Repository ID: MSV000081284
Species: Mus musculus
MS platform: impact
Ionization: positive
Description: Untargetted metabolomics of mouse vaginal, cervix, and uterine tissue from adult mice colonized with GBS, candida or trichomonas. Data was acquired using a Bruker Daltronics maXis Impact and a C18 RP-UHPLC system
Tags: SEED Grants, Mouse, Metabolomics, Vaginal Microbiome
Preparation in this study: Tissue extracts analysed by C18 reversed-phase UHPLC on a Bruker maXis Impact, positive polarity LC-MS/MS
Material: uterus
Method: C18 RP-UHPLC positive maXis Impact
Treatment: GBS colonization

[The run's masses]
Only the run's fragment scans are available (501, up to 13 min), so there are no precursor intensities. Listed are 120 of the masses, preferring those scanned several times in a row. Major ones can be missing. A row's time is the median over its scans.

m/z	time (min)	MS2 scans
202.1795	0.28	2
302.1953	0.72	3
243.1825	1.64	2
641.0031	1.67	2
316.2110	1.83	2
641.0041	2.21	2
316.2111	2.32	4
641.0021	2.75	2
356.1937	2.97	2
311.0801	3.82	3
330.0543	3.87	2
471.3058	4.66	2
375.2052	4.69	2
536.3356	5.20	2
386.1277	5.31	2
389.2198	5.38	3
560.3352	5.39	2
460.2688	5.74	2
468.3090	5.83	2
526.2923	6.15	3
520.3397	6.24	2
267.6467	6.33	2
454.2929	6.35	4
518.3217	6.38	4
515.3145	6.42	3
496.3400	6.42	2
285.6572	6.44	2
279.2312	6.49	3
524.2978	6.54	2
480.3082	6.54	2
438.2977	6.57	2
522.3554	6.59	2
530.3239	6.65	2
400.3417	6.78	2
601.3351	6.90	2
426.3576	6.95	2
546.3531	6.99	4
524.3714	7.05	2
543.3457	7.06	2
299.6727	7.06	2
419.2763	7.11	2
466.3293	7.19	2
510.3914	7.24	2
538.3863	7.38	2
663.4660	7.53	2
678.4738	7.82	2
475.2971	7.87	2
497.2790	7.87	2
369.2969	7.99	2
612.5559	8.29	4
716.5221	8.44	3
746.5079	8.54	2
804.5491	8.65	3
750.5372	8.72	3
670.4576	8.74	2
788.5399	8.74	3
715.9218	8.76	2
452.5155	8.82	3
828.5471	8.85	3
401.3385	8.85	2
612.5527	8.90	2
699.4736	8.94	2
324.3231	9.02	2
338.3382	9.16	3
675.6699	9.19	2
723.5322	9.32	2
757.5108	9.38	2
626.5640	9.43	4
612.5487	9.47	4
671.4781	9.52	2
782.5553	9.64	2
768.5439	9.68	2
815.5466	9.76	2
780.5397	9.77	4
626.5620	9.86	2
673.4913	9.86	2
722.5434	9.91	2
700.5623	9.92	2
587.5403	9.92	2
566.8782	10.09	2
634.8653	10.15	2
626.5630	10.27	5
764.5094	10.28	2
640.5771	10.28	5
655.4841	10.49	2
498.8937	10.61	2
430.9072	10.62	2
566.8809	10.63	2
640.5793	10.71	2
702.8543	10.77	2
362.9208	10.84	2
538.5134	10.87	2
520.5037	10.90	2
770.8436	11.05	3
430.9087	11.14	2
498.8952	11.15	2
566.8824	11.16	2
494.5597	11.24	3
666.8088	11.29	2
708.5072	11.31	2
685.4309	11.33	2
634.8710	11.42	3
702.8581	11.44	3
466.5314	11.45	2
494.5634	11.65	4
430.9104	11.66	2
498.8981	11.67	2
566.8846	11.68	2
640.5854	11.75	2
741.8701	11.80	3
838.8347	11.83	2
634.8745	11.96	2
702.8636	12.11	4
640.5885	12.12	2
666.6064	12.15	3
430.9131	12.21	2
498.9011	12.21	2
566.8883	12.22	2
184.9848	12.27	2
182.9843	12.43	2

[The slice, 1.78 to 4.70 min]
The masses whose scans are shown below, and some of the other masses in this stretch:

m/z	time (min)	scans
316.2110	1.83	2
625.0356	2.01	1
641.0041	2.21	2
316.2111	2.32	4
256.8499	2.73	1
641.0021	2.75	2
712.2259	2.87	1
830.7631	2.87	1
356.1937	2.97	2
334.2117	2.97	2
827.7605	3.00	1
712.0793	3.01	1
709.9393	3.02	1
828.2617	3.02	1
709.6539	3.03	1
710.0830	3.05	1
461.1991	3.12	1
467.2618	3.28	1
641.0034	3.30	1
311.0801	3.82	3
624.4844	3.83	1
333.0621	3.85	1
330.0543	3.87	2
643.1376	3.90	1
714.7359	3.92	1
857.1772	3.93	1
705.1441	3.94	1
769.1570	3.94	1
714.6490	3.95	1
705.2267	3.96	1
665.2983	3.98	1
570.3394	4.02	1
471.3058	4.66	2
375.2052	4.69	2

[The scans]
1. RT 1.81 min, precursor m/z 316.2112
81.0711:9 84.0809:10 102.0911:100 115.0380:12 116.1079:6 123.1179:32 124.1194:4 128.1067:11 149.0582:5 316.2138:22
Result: Ion C16H30NO5+, likely [M+H]+ of C16H29NO5; structure open.
Ranked candidates for C16H29NO5 [M+H]+: COC(=O)CCC(=O)OCCN1C(C)(C)CC(O)CC1(C)C: 11% | CC1(C)CC(OC(=O)CCCC(=O)O)CC(C)(C)N1CCO (in silico): 3% | COC(=O)CCC(=O)OC1CC(C)(C)N(CCO)C(C)(C)C1 (in silico): 3% | none of these: 83%

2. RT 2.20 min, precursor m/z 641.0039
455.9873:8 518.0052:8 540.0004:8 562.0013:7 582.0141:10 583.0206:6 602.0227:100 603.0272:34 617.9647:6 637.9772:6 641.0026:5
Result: Likely inorganic or metal-containing ion. A better scan would help confirm this.

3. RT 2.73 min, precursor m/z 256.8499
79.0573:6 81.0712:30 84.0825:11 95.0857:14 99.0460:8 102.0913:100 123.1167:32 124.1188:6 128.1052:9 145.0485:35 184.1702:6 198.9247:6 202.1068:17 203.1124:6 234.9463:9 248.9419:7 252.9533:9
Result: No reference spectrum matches. No confident formula.

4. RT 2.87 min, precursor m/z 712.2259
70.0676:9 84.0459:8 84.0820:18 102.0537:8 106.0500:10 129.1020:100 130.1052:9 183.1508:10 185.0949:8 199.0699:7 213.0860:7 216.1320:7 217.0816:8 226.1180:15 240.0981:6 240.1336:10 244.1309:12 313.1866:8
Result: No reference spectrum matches. No confident formula. By mass alone: 106.0500 C3H8NO3+.

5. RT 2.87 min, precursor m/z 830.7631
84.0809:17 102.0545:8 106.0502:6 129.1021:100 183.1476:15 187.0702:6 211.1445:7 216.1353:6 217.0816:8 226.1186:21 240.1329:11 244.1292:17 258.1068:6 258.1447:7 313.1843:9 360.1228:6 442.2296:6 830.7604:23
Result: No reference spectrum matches. No confident formula. By mass alone: 106.0502 C3H8NO3+, 102.0545 C4H8NO2+, 84.0809 C5H10N+. Possible markers: 84.0809 (lysine or pipecolate immonium).

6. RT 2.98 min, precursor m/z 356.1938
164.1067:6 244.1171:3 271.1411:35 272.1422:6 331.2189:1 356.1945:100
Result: Ion C18H27N3NaO3+, likely [M+Na]+ of C18H27N3O3; structure open. This ion alone may not settle the call.

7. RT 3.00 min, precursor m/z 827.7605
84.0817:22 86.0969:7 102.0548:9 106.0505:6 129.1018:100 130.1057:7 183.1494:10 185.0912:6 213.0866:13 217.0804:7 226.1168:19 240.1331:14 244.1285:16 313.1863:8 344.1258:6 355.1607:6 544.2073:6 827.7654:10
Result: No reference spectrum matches. No confident formula. By mass alone: 106.0505 C3H8NO3+, 102.0548 C4H8NO2+, 86.0969 C5H12N+, 84.0817 C5H10N+. Possible markers: 84.0817 (lysine or pipecolate immonium).

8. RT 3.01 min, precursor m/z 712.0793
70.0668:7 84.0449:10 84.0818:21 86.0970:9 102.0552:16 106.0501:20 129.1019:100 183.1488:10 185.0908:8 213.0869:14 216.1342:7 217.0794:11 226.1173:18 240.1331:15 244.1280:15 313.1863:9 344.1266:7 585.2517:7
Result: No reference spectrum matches. No confident formula. By mass alone: 106.0501 C3H8NO3+, 102.0552 C4H8NO2+, 86.0970 C5H12N+, 84.0818 C5H10N+, 84.0449 C4H6NO+. Possible markers: 84.0818 (lysine or pipecolate immonium).

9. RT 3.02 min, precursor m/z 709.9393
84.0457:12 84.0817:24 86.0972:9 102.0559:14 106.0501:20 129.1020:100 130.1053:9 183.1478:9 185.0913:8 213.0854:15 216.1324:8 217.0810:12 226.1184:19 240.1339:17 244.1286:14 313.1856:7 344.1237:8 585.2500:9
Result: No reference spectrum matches. No confident formula. By mass alone: 106.0501 C3H8NO3+, 102.0559 C4H8NO2+, 86.0972 C5H12N+, 84.0817 C5H10N+. Possible markers: 84.0817 (lysine or pipecolate immonium).

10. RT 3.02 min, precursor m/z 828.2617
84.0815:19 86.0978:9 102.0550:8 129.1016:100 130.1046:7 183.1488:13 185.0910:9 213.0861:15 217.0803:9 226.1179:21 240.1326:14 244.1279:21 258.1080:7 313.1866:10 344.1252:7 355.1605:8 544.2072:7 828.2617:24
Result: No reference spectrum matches. No confident formula. By mass alone: 102.0550 C4H8NO2+, 84.0815 C5H10N+. Possible markers: 84.0815 (lysine or pipecolate immonium).

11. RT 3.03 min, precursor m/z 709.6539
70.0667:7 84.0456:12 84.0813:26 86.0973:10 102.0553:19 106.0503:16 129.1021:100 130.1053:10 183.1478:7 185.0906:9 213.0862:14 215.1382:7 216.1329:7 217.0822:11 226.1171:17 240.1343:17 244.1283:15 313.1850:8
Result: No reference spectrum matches. No confident formula. By mass alone: 106.0503 C3H8NO3+, 102.0553 C4H8NO2+, 86.0973 C5H12N+, 84.0813 C5H10N+. Possible markers: 84.0813 (lysine or pipecolate immonium).

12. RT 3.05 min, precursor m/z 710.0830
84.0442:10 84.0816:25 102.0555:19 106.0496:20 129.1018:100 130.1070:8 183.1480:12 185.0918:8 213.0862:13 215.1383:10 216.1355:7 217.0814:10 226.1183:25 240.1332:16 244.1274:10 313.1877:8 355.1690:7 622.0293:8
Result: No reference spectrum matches. No confident formula. By mass alone: 106.0496 C3H8NO3+, 102.0555 C4H8NO2+, 84.0816 C5H10N+, 84.0442 C4H6NO+. Possible markers: 84.0816 (lysine or pipecolate immonium).

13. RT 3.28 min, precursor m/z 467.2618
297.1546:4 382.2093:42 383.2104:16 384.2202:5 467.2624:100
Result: Best ion formula, uncertain: C24H36N4NaO4+.
Ranked candidates for C24H36N4O4 [M+Na]+: CCCNC(=O)N(C)CC1Oc2ncc(C3=CCCC3)cc2C(=O)N(C(C)CO)CC1C: 7% | CC(C)NC(=O)N1CCC(CC(=O)O)C(CCN2CC3CC(C2)c2cccc(=O)n2C3)C1: 4% | none of these: 89%

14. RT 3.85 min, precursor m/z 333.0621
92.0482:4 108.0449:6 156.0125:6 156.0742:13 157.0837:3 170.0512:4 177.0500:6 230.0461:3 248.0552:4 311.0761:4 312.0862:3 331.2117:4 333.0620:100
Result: The ion is C12H14N4NaO4S+.

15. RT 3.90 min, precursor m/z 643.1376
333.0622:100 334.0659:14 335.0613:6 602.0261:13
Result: Best ion formula, uncertain: C24H28N8NaO8S2+.

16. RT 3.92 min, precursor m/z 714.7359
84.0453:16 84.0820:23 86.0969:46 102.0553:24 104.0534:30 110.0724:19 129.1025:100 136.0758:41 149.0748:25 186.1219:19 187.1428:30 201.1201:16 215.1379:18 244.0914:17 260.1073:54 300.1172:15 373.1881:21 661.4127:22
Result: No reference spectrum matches. No confident formula. By mass alone: 129.1025 C6H13N2O+, 102.0553 C4H8NO2+, 86.0969 C5H12N+, 84.0453 C4H6NO+. Possible markers: 86.0969 (leucine or isoleucine immonium), 84.0453 (glutamate or glutamine fragment).

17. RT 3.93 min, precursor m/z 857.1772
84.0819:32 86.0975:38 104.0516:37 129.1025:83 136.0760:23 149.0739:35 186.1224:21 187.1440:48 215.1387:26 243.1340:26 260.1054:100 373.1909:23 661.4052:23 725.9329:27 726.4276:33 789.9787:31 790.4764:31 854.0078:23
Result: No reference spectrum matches. No confident formula. By mass alone: 136.0760 C8H10NO+, 129.1025 C6H13N2O+. Possible markers: 136.0760 (tyrosine immonium).

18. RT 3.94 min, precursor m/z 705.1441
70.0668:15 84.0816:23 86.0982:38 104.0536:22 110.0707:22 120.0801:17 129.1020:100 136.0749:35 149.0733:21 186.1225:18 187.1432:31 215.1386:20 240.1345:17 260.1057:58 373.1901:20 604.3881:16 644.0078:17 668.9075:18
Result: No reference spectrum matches. No confident formula. By mass alone: 120.0801 C8H10N+, 110.0707 C5H8N3+, 84.0816 C5H10N+. Possible markers: 120.0801 (phenylalanine immonium), 110.0707 (histidine immonium), 84.0816 (lysine or pipecolate immonium).

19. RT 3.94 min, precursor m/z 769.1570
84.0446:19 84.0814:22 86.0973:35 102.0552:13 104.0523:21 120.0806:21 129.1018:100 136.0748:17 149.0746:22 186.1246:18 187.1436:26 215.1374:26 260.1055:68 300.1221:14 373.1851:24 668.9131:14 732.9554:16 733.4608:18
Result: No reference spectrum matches. No confident formula. By mass alone: 120.0806 C8H10N+, 102.0552 C4H8NO2+, 86.0973 C5H12N+, 84.0814 C5H10N+, 84.0446 C4H6NO+. Possible markers: 120.0806 (phenylalanine immonium), 86.0973 (leucine or isoleucine immonium), 84.0814 (lysine or pipecolate immonium).

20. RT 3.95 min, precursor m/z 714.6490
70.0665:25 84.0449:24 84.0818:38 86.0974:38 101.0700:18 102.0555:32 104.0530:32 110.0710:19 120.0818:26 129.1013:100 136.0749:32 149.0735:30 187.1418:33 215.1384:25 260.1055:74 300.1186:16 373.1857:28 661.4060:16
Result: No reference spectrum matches. No confident formula. By mass alone: 102.0555 C4H8NO2+, 101.0700 C4H9N2O+, 86.0974 C5H12N+, 84.0449 C4H6NO+. Possible markers: 86.0974 (leucine or isoleucine immonium), 84.0449 (glutamate or glutamine fragment).

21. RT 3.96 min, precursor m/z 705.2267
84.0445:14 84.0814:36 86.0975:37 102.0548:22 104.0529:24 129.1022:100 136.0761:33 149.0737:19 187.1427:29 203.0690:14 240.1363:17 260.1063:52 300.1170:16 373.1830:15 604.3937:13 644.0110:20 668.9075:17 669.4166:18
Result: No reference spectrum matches. No confident formula. By mass alone: 136.0761 C8H10NO+, 102.0548 C4H8NO2+, 84.0814 C5H10N+, 84.0445 C4H6NO+. Possible markers: 136.0761 (tyrosine immonium), 84.0814 (lysine or pipecolate immonium).

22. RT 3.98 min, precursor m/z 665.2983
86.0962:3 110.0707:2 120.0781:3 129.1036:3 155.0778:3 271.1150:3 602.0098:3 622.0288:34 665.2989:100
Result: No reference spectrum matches. No confident formula. By mass alone: 110.0707 C5H8N3+, 86.0962 C5H12N+.

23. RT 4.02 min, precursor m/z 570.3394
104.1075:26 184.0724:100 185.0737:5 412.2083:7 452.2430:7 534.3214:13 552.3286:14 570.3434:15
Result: A weak lead: LPC 18:1;O3, C26H52NO10P, [M+H]+.

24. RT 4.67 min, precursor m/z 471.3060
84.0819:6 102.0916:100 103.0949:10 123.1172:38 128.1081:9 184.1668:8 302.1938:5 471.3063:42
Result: Ion C24H43N2O7+, likely [M+H]+ of C24H42N2O7; structure open.

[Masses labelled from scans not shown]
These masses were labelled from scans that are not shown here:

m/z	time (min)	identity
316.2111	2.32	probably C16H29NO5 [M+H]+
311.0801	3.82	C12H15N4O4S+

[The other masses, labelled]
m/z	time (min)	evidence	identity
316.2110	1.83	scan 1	probably C16H29NO5 [M+H]+
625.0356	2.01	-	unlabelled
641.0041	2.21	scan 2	probably an inorganic or metal-containing ion
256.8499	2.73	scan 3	unlabelled
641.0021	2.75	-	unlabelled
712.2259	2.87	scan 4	unlabelled
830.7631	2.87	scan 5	unlabelled
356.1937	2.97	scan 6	probably C18H27N3O3 [M+Na]+
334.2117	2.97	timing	probably [M+H]+ of the molecule that gives 356.1937 (C18H27N3O3)
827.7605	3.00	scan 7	unlabelled
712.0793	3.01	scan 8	unlabelled
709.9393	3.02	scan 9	unlabelled
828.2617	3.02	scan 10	unlabelled
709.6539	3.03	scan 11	unlabelled
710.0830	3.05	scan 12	unlabelled
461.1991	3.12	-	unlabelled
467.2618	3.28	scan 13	tentatively C24H36N4NaO4+
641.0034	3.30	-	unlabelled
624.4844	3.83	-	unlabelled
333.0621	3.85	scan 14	probably C12H14N4NaO4S+
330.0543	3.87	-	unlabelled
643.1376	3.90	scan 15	tentatively C24H28N8NaO8S2+
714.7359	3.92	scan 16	unlabelled
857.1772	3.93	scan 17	unlabelled
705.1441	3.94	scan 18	unlabelled
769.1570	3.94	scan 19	unlabelled
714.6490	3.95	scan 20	unlabelled
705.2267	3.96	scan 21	unlabelled
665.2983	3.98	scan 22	unlabelled
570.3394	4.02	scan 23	tentatively LPC 18:1;O3, C26H52NO10P [M+H]+
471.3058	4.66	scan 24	probably C24H42N2O7 [M+H]+
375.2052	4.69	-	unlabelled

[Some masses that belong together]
- At 2.97 min, 2 masses probably come from one molecule, C18H27N3O3: 356.1937 [M+Na]+ and 334.2117 [M+H]+.